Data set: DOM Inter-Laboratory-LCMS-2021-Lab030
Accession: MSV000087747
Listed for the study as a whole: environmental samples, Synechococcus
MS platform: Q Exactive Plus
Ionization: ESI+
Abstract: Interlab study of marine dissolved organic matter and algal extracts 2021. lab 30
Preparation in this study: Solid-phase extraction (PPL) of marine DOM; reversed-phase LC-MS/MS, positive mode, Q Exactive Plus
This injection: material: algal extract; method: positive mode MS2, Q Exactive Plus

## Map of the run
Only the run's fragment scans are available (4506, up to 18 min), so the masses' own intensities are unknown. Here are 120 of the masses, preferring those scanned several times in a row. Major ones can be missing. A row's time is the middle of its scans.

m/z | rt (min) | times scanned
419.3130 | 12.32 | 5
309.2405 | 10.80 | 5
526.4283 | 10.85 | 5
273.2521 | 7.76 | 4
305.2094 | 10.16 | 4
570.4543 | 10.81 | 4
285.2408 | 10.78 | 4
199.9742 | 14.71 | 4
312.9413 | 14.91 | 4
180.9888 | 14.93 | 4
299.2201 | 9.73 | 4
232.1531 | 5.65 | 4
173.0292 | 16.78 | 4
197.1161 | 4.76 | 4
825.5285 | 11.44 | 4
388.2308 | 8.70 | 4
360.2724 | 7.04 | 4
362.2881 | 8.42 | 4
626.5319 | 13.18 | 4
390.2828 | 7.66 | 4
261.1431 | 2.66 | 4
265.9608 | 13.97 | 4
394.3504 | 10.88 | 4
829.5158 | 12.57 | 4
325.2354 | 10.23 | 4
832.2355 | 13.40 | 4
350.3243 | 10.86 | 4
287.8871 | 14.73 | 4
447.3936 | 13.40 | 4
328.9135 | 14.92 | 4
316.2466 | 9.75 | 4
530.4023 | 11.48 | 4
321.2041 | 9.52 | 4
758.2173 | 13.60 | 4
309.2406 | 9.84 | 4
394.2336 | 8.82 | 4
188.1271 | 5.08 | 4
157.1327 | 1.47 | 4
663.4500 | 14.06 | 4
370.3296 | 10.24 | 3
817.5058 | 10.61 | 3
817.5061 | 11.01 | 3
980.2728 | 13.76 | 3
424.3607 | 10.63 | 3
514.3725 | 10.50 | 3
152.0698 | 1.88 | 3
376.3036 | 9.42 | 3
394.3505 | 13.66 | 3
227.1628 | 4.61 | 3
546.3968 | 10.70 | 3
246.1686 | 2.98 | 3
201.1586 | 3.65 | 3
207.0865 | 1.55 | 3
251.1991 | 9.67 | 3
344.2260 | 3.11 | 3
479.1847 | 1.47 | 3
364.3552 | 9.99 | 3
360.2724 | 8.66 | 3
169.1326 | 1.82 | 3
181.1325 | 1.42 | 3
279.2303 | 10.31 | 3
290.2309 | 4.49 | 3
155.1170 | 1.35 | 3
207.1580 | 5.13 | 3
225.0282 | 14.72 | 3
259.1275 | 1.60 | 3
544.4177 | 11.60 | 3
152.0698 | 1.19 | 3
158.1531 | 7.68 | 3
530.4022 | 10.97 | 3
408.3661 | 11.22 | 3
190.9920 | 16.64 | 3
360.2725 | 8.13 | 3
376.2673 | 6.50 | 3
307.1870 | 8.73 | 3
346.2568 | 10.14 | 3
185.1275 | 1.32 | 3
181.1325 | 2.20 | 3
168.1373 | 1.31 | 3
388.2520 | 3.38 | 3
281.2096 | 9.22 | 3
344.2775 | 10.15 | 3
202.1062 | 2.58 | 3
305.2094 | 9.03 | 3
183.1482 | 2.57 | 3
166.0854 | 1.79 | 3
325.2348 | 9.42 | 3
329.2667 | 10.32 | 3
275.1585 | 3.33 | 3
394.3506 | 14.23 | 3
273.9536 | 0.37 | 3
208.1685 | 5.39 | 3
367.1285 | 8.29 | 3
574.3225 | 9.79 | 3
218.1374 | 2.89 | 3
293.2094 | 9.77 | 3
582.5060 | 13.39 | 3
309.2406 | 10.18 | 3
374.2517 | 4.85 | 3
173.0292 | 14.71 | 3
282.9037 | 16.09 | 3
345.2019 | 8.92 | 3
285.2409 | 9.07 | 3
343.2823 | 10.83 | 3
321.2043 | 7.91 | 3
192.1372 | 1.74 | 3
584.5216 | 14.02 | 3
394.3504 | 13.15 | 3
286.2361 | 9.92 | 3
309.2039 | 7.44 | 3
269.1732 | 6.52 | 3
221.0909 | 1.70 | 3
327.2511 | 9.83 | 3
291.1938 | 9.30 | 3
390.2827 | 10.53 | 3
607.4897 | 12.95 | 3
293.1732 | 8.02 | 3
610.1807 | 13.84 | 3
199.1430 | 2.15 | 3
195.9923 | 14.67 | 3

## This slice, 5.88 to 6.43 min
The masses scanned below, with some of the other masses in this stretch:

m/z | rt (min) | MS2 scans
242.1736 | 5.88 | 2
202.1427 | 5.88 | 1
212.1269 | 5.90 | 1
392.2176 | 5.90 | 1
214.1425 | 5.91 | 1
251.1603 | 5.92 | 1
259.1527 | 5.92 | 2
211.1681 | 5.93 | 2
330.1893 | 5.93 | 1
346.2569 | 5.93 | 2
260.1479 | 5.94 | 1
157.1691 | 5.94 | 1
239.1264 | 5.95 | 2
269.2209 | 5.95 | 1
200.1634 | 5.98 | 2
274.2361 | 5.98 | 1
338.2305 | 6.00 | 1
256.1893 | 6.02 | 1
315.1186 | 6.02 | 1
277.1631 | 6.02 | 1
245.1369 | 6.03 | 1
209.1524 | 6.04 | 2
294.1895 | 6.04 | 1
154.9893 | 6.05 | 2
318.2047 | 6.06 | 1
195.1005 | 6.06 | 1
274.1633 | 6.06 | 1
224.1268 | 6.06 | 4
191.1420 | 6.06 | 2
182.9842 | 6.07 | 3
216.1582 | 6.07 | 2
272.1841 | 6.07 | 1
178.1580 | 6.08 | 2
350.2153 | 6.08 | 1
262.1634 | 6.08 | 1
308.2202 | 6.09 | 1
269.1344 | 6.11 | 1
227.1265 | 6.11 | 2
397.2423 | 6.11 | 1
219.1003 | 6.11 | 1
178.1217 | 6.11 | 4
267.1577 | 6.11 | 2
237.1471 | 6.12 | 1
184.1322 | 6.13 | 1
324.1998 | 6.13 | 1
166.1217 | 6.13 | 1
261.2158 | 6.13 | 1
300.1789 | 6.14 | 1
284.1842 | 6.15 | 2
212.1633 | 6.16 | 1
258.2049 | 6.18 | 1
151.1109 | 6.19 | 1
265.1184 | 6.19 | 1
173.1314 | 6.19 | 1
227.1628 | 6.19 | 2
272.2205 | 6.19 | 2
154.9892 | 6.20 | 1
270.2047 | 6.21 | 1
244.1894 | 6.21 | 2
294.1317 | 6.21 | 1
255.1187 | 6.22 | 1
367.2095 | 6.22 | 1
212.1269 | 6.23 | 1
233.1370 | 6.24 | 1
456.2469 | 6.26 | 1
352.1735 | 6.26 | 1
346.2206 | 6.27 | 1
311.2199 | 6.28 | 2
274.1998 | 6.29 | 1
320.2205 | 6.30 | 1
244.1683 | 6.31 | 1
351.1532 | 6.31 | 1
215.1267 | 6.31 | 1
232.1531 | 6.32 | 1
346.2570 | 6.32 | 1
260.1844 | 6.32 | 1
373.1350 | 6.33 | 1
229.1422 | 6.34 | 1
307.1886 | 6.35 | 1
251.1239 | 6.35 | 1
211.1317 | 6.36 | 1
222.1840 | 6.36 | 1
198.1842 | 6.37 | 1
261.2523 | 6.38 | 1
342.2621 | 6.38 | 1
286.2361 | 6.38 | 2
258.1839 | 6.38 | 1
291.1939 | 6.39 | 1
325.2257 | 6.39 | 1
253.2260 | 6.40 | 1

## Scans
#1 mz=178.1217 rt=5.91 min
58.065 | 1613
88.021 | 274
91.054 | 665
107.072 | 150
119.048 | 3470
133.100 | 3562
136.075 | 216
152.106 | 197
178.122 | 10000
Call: Composition C11H16NO+; not identified further. (p = 1.00).
Structure candidates for C11H16NO [M]+, most likely first: 0.08 (3-formylphenyl)methyl-trimethylazanium, C[N+](C)(C)Cc1cccc(C=O)c1 | 0.05 (2-formylphenyl)methyl-trimethylazanium, C[N+](C)(C)Cc1ccccc1C=O | 0.87 something else
Peak assignments: 58.065 = C3H8N+ | 91.054 = C7H7+ loss of C4H9NO | 119.048 = C8H7O+ loss of C3H9N | 133.100 = C10H13+ loss of CH3NO | 136.075 = C8H10NO+ loss of C3H6 | 152.106 = C9H14NO+ loss of C2H2 | 178.122 = C11H16NO+ (precursor)

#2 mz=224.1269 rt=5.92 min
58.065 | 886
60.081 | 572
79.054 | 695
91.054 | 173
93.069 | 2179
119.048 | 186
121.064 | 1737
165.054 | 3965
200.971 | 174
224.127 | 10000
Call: Composition C12H18NO3+; not identified further. (p = 1.00).
Peak assignments: 58.065 = C3H8N+ | 60.081 = C3H10N+ | 79.054 = C6H7+ | 91.054 = C7H7+ | 93.069 = C7H9+ | 119.048 = C8H7O+ | 121.064 = C8H9O+ | 165.054 = C9H9O3+ loss of C3H9N | 224.127 = C12H18NO3+ (precursor)

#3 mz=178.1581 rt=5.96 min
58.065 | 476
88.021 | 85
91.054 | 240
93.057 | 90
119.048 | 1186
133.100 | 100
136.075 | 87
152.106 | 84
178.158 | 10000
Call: Ion formula probably C12H20N+.

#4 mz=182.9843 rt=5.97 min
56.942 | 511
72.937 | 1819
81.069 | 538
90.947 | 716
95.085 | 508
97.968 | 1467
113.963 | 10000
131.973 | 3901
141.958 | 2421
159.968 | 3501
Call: Reads as inorganic or metal-containing ion. (p = 0.80)

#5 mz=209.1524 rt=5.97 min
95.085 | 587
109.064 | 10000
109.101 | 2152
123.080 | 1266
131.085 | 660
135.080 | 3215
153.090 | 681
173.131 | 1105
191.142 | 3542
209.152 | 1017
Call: C13H21O2+; most likely C13H20O2 as [M+H]+. No structure assigned. (p = 0.84).
Peak assignments: 95.085 = C7H11+ | 109.064 = C7H9O+ | 109.101 = C8H13+ | 123.080 = C8H11O+ loss of C5H10O | 131.085 = C10H11+ | 135.080 = C9H11O+ loss of C4H10O | 153.090 = C9H13O2+ loss of C4H8 | 173.131 = C13H17+ loss of 2 H2O | 191.142 = C13H19O+ loss of H2O | 209.152 = C13H21O2+ (precursor)

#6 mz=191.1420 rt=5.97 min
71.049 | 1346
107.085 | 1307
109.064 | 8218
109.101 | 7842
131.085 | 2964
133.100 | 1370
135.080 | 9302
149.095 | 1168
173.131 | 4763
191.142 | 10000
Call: Composition C13H19O+; not identified further. (p = 1.00).
Peak assignments: 71.049 = C4H7O+ | 107.085 = C8H11+ loss of C5H8O | 109.064 = C7H9O+ loss of C6H10 | 109.101 = C8H13+ loss of C5H6O | 131.085 = C10H11+ loss of C3H8O | 133.100 = C10H13+ loss of C3H6O | 135.080 = C9H11O+ loss of C4H8 | 149.095 = C10H13O+ loss of C3H6 | 173.131 = C13H17+ loss of H2O | 191.142 = C13H19O+ (precursor)

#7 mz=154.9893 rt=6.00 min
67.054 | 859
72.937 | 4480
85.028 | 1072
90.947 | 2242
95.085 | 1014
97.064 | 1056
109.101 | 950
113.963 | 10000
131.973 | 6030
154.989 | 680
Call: Reads as inorganic or metal-containing ion. (p = 0.80)

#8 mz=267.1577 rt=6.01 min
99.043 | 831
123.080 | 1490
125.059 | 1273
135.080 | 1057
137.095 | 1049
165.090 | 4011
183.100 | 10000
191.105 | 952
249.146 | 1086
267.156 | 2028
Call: Composition C15H23O4+; not identified further. (p = 1.00).
Peak assignments: 99.043 = C5H7O2+ | 123.080 = C8H11O+ | 125.059 = C7H9O2+ | 135.080 = C9H11O+ | 137.095 = C9H13O+ | 165.090 = C10H13O2+ | 183.100 = C10H15O3+ loss of C5H8O | 191.105 = C12H15O2+ loss of C3H8O2 | 249.146 = C15H21O3+ loss of H2O | 267.156 = C15H23O4+ (precursor)

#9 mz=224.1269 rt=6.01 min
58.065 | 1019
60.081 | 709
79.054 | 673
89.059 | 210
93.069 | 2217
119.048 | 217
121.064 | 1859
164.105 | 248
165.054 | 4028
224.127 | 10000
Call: Composition C12H18NO3+; not identified further. (p = 1.00).
Peak assignments: 58.065 = C3H8N+ | 60.081 = C3H10N+ | 79.054 = C6H7+ | 93.069 = C7H9+ | 119.048 = C8H7O+ | 121.064 = C8H9O+ | 165.054 = C9H9O3+ loss of C3H9N | 224.127 = C12H18NO3+ (precursor)

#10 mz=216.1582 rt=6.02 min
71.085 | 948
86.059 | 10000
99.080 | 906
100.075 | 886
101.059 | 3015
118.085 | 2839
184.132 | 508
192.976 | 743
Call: C11H22NO3+; most likely C11H21NO3 as [M+H]+. No structure assigned. (p = 0.96). Class: Carboxylic acids and derivatives.
Structure candidates for C11H21NO3 [M+H]+, most likely first: 0.16 Val-C6:0, CCCCCC(=O)NC(C(=O)O)C(C)C | 0.84 something else
Peak assignments: 71.085 = C5H11+ | 86.059 = C4H8NO+ | 99.080 = C6H11O+ | 100.075 = C5H10NO+ | 101.059 = C5H9O2+ | 118.085 = C5H12NO2+ loss of C6H10O | 184.132 = C10H18NO2+ loss of CH4O

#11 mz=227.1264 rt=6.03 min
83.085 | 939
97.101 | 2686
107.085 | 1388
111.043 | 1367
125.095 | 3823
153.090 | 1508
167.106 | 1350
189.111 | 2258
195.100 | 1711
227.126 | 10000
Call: Composition C12H19O4+; not identified further. (p = 1.00).
Peak assignments: 83.085 = C6H11+ | 97.101 = C7H13+ | 107.085 = C8H11+ | 111.043 = C6H7O2+ | 125.095 = C8H13O+ | 153.090 = C9H13O2+ loss of C3H6O2 | 167.106 = C10H15O2+ loss of C2H4O2 | 189.111 = C9H17O4+ loss of C3H2 | 195.100 = C11H15O3+ loss of CH4O | 227.126 = C12H19O4+ (precursor)

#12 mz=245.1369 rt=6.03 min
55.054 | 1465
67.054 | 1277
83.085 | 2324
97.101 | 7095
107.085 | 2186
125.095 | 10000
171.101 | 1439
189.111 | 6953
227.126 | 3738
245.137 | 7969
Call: Composition C12H21O5+; not identified further. (p = 1.00).
Peak assignments: 55.054 = C4H7+ | 67.054 = C5H7+ | 83.085 = C6H11+ | 97.101 = C7H13+ | 107.085 = C8H11+ | 125.095 = C8H13O+ | 171.101 = C9H15O3+ loss of C3H6O2 | 189.111 = C9H17O4+ loss of C3H4O | 227.126 = C12H19O4+ loss of H2O | 245.137 = C12H21O5+ (precursor)

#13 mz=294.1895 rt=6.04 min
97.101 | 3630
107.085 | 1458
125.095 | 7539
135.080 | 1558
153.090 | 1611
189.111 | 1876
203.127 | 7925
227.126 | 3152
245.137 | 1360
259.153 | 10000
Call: C13H28NO6+; most likely C13H24O6 as [M+NH4]+. No structure assigned. (p = 0.99).
Structure candidates for C13H24O6 [M+NH4]+, most likely first: 0.09 9-O-(2,3-dihydroxypropyl) 1-O-methyl nonanedioate, COC(=O)CCCCCCCC(=O)OCC(O)CO (in silico) | 0.03 COC(=O)CCCCCCCC(=O)OC(CO)CO (in silico) | 0.88 something else
Peak assignments: 97.101 = C7H13+ | 107.085 = C8H11+ | 125.095 = C8H13O+ | 135.080 = C9H11O+ | 153.090 = C9H13O2+ | 189.111 = C9H17O4+ | 203.127 = C10H19O4+ loss of C3H9NO2 | 227.126 = C12H19O4+ | 245.137 = C12H21O5+ | 259.153 = C13H23O5+ loss of H2O + NH3

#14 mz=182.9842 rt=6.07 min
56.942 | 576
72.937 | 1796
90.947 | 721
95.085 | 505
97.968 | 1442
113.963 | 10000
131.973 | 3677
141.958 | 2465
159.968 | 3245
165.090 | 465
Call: Reads as inorganic or metal-containing ion. (p = 0.80)

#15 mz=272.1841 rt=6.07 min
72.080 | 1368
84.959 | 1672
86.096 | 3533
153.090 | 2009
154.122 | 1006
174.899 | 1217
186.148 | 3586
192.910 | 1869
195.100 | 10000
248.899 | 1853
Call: Ion formula probably C14H26NO4+. (p = 0.79).
Peak assignments: 153.090 = C9H13O2+ | 154.122 = C9H16NO+ | 186.148 = C10H20NO2+ loss of C4H6O2 | 195.100 = C11H15O3+

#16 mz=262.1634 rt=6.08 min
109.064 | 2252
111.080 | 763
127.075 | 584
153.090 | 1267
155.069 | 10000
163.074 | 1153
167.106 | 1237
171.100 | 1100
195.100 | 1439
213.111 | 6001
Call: C12H24NO5+; most likely C12H20O5 as [M+NH4]+. No structure assigned. (p = 0.99).
Peak assignments: 109.064 = C7H9O+ | 111.080 = C7H11O+ | 127.075 = C7H11O2+ | 153.090 = C9H13O2+ | 163.074 = C10H11O2+ | 167.106 = C10H15O2+ | 171.100 = C9H15O3+ loss of C3H9NO2 | 195.100 = C11H15O3+ | 213.111 = C11H17O4+

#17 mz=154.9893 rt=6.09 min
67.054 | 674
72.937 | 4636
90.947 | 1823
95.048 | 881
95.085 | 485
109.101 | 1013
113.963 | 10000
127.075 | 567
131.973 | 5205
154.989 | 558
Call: Reads as inorganic or metal-containing ion. (p = 0.80)

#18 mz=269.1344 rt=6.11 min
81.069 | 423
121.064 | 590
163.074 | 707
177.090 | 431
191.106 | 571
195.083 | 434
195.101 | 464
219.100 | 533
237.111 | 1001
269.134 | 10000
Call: Ion formula probably C12H22NaO5+. Another ion of the same compound would help confirm this. (p = 0.64).
Peak assignments: 81.069 = C6H9+ | 121.064 = C8H9O+ | 163.074 = C10H11O2+ | 177.090 = C11H13O2+ | 191.106 = C12H15O2+ | 195.101 = C11H15O3+ | 269.134 = C12H22NaO5+ (precursor)

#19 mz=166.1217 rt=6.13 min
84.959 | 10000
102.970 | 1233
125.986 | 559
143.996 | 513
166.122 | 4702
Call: Ion formula probably C10H16NO+. Much of the strong signal is not assigned to this ion.

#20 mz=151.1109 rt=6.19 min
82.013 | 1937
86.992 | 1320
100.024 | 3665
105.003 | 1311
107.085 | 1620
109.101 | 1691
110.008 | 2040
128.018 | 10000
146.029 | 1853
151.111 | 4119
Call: Composition C10H15O+; not identified further. Much of the strong signal is not assigned to this ion.

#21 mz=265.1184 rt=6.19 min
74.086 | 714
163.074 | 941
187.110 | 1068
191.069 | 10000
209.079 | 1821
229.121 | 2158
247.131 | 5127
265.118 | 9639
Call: Composition C13H22KO3+; not identified further. Another ion of the same compound would help confirm this. Much of the strong signal is not assigned to this ion.

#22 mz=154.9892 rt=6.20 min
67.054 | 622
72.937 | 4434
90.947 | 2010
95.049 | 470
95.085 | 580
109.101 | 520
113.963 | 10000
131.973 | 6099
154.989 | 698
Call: Reads as inorganic or metal-containing ion. (p = 0.80)

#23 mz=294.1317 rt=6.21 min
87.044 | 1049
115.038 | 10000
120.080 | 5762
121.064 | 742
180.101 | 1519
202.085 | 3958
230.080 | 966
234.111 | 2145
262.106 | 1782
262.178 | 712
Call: [M+H]+ of C15H19NO5, probably COC(=O)CCC(=O)NC(Cc1ccccc1)C(=O)OC. (p = 0.73). Class: Carboxylic acids and derivatives.
Structure candidates for C15H19NO5 [M+H]+, most likely first: 0.73 COC(=O)CCC(=O)NC(Cc1ccccc1)C(=O)OC | 0.27 something else
Peak assignments: 87.044 = C4H7O2+ (piece *CCC(=O)OC) | 115.038 = C5H7O3+ (piece *C(=O)CCC(=O)OC) | 120.080 = C8H10N+ phenylalanine immonium | 121.064 = C8H9O+ | 180.101 = C10H14NO2+ (piece *NC(Cc1ccccc1)C(=O)OC) | 202.085 = C12H12NO2+ loss of C3H8O3 | 230.080 = C13H12NO3+ | 234.111 = C13H16NO3+ loss of C2H4O2 | 262.106 = C14H16NO4+ loss of CH4O

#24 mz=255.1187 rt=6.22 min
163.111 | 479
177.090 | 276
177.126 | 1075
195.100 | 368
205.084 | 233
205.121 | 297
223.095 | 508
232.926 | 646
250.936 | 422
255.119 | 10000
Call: Composition C11H20NaO5+; not identified further. Another ion of the same compound would help confirm this.

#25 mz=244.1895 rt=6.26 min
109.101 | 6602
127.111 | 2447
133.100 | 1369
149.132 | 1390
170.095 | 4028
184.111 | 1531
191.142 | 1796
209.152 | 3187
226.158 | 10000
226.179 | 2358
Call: Ion formula probably C13H26NO3+. (p = 0.65).
Peak assignments: 109.101 = C8H13+ | 127.111 = C8H15O+ | 133.100 = C10H13+ | 149.132 = C11H17+ | 191.142 = C13H19O+ loss of 2 H2O + NH3 | 209.152 = C13H21O2+ loss of H2O + NH3 | 226.179 = C13H24NO2+ loss of H2O

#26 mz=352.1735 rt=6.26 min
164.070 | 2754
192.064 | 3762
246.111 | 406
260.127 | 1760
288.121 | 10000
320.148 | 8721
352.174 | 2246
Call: C18H26NO6+; most likely C18H25NO6 as [M+H]+. No structure assigned. (p = 0.87).
Peak assignments: 164.070 = C9H10NO2+ | 192.064 = C10H10NO3+ | 246.111 = C14H16NO3+ | 260.127 = C15H18NO3+ loss of C3H8O3 | 288.121 = C16H18NO4+ | 320.148 = C17H22NO5+ loss of CH4O | 352.174 = C18H26NO6+ (precursor)

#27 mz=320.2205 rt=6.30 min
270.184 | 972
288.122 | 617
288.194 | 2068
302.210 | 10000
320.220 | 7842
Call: C19H30NO3+; most likely C19H29NO3 as [M+H]+. No structure assigned. (p = 0.74).
Peak assignments: 270.184 = C18H24NO+ | 288.194 = C18H26NO2+ loss of CH4O | 302.210 = C19H28NO2+ loss of H2O | 320.220 = C19H30NO3+ (precursor)

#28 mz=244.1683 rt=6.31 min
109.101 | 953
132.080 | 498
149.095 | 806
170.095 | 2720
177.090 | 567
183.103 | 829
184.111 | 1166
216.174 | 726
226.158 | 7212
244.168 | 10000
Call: C16H22NO+; most likely C16H21NO as [M+H]+. No structure assigned. (p = 0.77).
Structure candidates for C16H21NO [M+H]+, most likely first: 0.08 3-anilino-1,7,7-trimethylbicyclo[2.2.1]heptan-2-one, CC12CCC(C(Nc3ccccc3)C1=O)C2(C)C | 0.03 CC12CCC(C(c3ccccc3N)C1=O)C2(C)C (in silico) | 0.89 something else
Peak assignments: 109.101 = C8H13+ | 132.080 = C9H10N+ | 149.095 = C10H13O+ loss of C6H9N | 170.095 = C12H12N+ loss of C4H10O | 183.103 = C13H13N+• | 184.111 = C13H14N+ loss of C3H8O | 216.174 = C15H22N+ loss of CO | 226.158 = C16H20N+ loss of H2O | 244.168 = C16H22NO+ (precursor)

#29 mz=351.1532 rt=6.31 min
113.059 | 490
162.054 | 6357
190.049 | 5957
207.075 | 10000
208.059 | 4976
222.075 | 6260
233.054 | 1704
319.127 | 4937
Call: Ion formula probably C17H23N2O6+. (p = 0.84).
Peak assignments: 113.059 = C6H9O2+ | 162.054 = C9H8NO2+ | 190.049 = C10H8NO3+ | 207.075 = C10H11N2O3+ | 208.059 = C10H10NO4+ | 222.075 = C11H12NO4+ | 233.054 = C11H9N2O4+ | 319.127 = C16H19N2O5+ loss of CH4O

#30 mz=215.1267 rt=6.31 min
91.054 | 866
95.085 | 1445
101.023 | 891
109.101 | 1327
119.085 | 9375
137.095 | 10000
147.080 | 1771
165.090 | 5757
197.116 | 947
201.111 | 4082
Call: Composition C11H19O4+; not identified further. (p = 1.00).
Peak assignments: 91.054 = C7H7+ | 95.085 = C7H11+ | 101.023 = C4H5O3+ | 109.101 = C8H13+ | 119.085 = C9H11+ | 137.095 = C9H13O+ loss of C2H6O3 | 147.080 = C10H11O+ | 165.090 = C10H13O2+ | 197.116 = C11H17O3+ loss of H2O | 201.111 = C10H17O4+ loss of CH2

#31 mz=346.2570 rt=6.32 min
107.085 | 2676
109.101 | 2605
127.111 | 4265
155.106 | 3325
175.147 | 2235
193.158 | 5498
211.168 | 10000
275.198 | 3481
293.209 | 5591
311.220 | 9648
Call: Composition C18H36NO5+; not identified further. (p = 0.96).
Peak assignments: 107.085 = C8H11+ | 109.101 = C8H13+ | 127.111 = C8H15O+ | 155.106 = C9H15O2+ | 175.147 = C13H19+ | 211.168 = C13H23O2+ | 275.198 = C18H27O2+ | 293.209 = C18H29O3+ loss of 2 H2O + NH3 | 311.220 = C18H31O4+ loss of H2O + NH3

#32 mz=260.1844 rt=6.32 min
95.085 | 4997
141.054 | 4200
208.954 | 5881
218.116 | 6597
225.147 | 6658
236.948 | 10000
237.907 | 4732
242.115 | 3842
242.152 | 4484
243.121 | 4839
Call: Composition C13H26NO4+; not identified further. This scan alone may not settle the call. (p = 0.98).
Peak assignments: 95.085 = C7H11+ | 141.054 = C7H9O3+ | 225.147 = C13H21O3+ loss of H2O + NH3

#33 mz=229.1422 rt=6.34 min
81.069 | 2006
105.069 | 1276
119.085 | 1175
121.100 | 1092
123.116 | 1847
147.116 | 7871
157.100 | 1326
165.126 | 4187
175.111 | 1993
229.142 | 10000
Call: [M+H]+ of FA 12:2;O2, C12H20O4; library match, given at the level the spectrum supports. The places of the oxygens and of any double bond are not determined. Compound class: fatty acid.
Peak assignments: 81.069 = C6H9+ | 105.069 = C8H9+ | 119.085 = C9H11+ | 121.100 = C9H13+ | 123.116 = C9H15+ | 147.116 = C11H15+ | 157.100 = C12H13+ | 165.126 = C11H17O+ loss of CH2O2 + H2O | 175.111 = C12H15O+ loss of 3 H2O | 229.142 = C12H21O4+ (precursor)

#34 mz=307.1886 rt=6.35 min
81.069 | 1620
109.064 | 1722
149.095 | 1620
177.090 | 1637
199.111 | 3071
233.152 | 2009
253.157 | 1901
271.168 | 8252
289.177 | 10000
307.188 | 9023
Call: Composition C18H27O4+; not identified further. (p = 0.99).
Peak assignments: 81.069 = C6H9+ | 109.064 = C7H9O+ | 149.095 = C10H13O+ | 177.090 = C11H13O2+ | 233.152 = C15H21O2+ loss of C3H6O2 | 253.157 = C18H21O+ loss of 3 H2O | 271.168 = C18H23O2+ loss of 2 H2O | 289.177 = C18H25O3+ loss of H2O | 307.188 = C18H27O4+ (precursor)

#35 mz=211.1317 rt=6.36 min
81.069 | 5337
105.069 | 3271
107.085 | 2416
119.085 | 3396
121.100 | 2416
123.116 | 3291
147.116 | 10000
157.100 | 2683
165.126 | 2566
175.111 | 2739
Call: Composition C12H19O3+; not identified further. (p = 1.00).
Peak assignments: 81.069 = C6H9+ | 105.069 = C8H9+ | 107.085 = C8H11+ | 119.085 = C9H11+ loss of C3H8O3 | 121.100 = C9H13+ loss of C3H6O3 | 123.116 = C9H15+ loss of C3H4O3 | 147.116 = C11H15+ loss of CH2O2 + H2O | 157.100 = C12H13+ loss of 3 H2O | 165.126 = C11H17O+ loss of CH2O2 | 175.111 = C12H15O+ loss of 2 H2O

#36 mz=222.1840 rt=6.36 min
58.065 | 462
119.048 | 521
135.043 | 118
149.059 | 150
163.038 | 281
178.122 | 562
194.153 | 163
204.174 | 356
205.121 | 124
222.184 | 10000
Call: Composition C14H24NO+; not identified further. (p = 0.99).
Peak assignments: 58.065 = C3H8N+ | 119.048 = C8H7O+ | 178.122 = C11H16NO+ loss of C3H8 | 194.153 = C12H20NO+ loss of C2H4 | 204.174 = C14H22N+ loss of H2O | 222.184 = C14H24NO+ (precursor)

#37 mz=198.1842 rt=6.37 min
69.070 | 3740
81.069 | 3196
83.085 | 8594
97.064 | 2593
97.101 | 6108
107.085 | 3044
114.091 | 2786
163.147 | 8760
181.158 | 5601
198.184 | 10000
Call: Composition C12H24NO+; not identified further. (p = 1.00).
Peak assignments: 69.070 = C5H9+ | 81.069 = C6H9+ | 83.085 = C6H11+ | 97.064 = C6H9O+ | 97.101 = C7H13+ | 107.085 = C8H11+ | 114.091 = C6H12NO+ loss of C6H12 | 163.147 = C12H19+ loss of H2O + NH3 | 181.158 = C12H21O+ loss of NH3 | 198.184 = C12H24NO+ (precursor)

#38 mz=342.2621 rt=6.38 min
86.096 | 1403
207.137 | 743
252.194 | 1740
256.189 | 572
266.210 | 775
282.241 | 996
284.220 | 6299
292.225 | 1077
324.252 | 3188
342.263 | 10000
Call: Composition C19H36NO4+; not identified further. (p = 0.99).
Peak assignments: 86.096 = C5H12N+ | 252.194 = C15H26NO2+ loss of C4H10O2 | 256.189 = C14H26NO3+ loss of C5H10O | 266.210 = C16H28NO2+ loss of C3H8O2 | 282.241 = C17H32NO2+ loss of C2H4O2 | 284.220 = C16H30NO3+ loss of C3H6O | 292.225 = C18H30NO2+ | 324.252 = C19H34NO3+ loss of H2O | 342.263 = C19H36NO4+ (precursor)

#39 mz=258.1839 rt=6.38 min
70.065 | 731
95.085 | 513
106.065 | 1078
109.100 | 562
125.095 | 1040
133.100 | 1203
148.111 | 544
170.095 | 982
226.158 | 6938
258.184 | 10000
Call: Composition C17H24NO+; not identified further. (p = 0.95).
Peak assignments: 70.065 = C4H8N+ | 95.085 = C7H11+ | 106.065 = C7H8N+ | 109.100 = C8H13+ | 125.095 = C8H13O+ | 133.100 = C10H13+ | 148.111 = C10H14N+ | 170.095 = C12H12N+ loss of C5H12O | 226.158 = C16H20N+ loss of CH4O | 258.184 = C17H24NO+ (precursor)

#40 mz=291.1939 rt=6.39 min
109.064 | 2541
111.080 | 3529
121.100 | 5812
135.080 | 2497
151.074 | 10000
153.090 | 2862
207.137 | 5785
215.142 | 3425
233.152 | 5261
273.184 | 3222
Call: Composition C18H27O3+; not identified further. (p = 1.00).
Peak assignments: 109.064 = C7H9O+ | 111.080 = C7H11O+ | 121.100 = C9H13+ | 135.080 = C9H11O+ | 151.074 = C9H11O2+ | 153.090 = C9H13O2+ | 207.137 = C13H19O2+ loss of C5H8O | 215.142 = C15H19O+ loss of C3H8O2 | 233.152 = C15H21O2+ loss of C3H6O | 273.184 = C18H25O2+ loss of H2O

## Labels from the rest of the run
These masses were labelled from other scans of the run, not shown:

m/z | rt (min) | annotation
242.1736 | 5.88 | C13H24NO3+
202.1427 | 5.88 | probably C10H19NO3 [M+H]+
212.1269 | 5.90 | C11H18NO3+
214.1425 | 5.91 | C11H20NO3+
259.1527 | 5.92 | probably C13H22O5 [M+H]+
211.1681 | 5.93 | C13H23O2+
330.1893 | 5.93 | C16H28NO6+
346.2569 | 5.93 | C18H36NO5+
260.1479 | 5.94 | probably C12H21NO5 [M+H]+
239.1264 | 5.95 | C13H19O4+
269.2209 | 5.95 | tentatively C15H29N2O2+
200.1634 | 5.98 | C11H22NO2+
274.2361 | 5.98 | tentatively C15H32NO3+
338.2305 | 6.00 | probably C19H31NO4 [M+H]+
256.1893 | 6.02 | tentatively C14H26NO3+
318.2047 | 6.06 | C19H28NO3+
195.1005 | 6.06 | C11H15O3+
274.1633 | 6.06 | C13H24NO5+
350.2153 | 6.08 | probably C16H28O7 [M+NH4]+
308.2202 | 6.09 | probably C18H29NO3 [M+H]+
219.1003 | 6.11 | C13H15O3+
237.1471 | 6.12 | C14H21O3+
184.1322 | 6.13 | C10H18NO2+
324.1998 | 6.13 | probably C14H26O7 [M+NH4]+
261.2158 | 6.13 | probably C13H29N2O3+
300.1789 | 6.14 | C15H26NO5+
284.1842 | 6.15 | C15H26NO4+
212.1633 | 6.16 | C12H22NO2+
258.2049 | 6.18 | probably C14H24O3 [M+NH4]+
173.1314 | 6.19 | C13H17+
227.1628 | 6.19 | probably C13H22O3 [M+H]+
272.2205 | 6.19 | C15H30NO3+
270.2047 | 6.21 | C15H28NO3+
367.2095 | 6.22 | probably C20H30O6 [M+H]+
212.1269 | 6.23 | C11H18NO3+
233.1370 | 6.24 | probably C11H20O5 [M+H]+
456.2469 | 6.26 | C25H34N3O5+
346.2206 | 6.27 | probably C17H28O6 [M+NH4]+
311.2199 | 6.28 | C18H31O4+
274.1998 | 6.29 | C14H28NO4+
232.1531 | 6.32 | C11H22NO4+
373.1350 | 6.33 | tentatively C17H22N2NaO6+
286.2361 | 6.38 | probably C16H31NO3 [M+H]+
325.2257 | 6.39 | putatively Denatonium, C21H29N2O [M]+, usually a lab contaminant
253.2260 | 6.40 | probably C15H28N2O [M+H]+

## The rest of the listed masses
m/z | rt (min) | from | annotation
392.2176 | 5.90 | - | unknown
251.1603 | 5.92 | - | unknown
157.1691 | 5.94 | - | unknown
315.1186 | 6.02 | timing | probably [M+K]+ of the molecule that gives 294.1895 (C13H24O6)
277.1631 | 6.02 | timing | probably [M+H]+ of the molecule that gives 294.1895 (C13H24O6)
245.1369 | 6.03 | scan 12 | C12H21O5+
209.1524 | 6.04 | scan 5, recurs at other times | probably C13H20O2 [M+H]+ (perhaps background, or a peak's tail)
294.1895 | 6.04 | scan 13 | probably C13H24O6 [M+NH4]+
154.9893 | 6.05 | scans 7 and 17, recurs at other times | probably an inorganic or metal-containing ion (perhaps background, or a peak's tail)
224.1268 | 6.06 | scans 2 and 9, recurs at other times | C12H18NO3+ (perhaps background, or a peak's tail)
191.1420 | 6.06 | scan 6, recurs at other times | C13H19O+ (perhaps background, or a peak's tail)
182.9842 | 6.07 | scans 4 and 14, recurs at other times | probably an inorganic or metal-containing ion (perhaps background, or a peak's tail)
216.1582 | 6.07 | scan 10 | probably C11H21NO3 [M+H]+
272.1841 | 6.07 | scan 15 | tentatively C14H26NO4+
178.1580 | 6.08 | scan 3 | tentatively C12H20N+
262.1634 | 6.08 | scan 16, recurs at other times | probably C12H20O5 [M+NH4]+ (perhaps background, or a peak's tail)
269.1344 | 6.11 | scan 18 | tentatively C12H22NaO5+
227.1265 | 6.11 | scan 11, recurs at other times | C12H19O4+ (perhaps background, or a peak's tail)
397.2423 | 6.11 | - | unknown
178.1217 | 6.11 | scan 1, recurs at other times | C11H16NO+ (perhaps background, or a peak's tail)
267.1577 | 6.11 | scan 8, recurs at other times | C15H23O4+ (perhaps background, or a peak's tail)
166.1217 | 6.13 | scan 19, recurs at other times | tentatively C10H16NO+ (the spectrum may be mixed) (perhaps background, or a peak's tail)
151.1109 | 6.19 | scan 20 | probably C10H15O+ (the spectrum may be mixed)
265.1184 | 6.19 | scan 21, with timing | probably [M+K]+ of the molecule that gives 227.1628 (C13H22O3)
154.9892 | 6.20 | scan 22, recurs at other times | probably an inorganic or metal-containing ion (perhaps background, or a peak's tail)
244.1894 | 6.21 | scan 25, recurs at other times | tentatively C13H26NO3+ (perhaps background, or a peak's tail)
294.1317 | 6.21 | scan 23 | likely COC(=O)CCC(=O)NC(Cc1ccccc1)C(=O)OC, C15H19NO5 [M+H]+
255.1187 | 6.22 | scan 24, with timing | probably [M+Na]+ of the molecule that gives 233.1370 (C11H20O5)
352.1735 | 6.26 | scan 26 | probably C18H25NO6 [M+H]+
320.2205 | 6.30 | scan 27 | probably C19H29NO3 [M+H]+
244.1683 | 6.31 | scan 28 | probably C16H21NO [M+H]+
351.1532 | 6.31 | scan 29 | tentatively C17H23N2O6+
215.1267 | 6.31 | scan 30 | C11H19O4+
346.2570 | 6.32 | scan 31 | C18H36NO5+
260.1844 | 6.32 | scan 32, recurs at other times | probably C13H26NO4+ (perhaps background, or a peak's tail)
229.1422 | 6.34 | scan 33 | putatively FA 12:2;O2, C12H20O4 [M+H]+
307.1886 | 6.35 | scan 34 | C18H27O4+
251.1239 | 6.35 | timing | probably [M+Na]+ of the molecule that gives 229.1422 (putatively FA 12:2;O2)
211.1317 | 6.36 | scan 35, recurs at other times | C12H19O3+ (perhaps background, or a peak's tail)
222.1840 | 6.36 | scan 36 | C14H24NO+
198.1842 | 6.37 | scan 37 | C12H24NO+
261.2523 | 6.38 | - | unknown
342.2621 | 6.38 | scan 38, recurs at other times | C19H36NO4+ (perhaps background, or a peak's tail)
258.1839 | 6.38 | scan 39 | C17H24NO+
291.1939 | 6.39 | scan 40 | C18H27O3+

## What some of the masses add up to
- At 6.04 min, 3 masses probably come from one molecule, C13H24O6: 294.1895 [M+NH4]+, 277.1631 [M+H]+ and 315.1186 [M+K]+.
- At 6.19 min, 2 masses probably come from one molecule, C13H22O3: 227.1628 [M+H]+ and 265.1184 [M+K]+.
- At 6.24 min, 2 masses probably come from one molecule, C11H20O5: 233.1370 [M+H]+ and 255.1187 [M+Na]+.
- At 6.34 min, 2 masses probably come from one molecule, putatively FA 12:2;O2 (C12H20O4): 229.1422 [M+H]+ and 251.1239 [M+Na]+.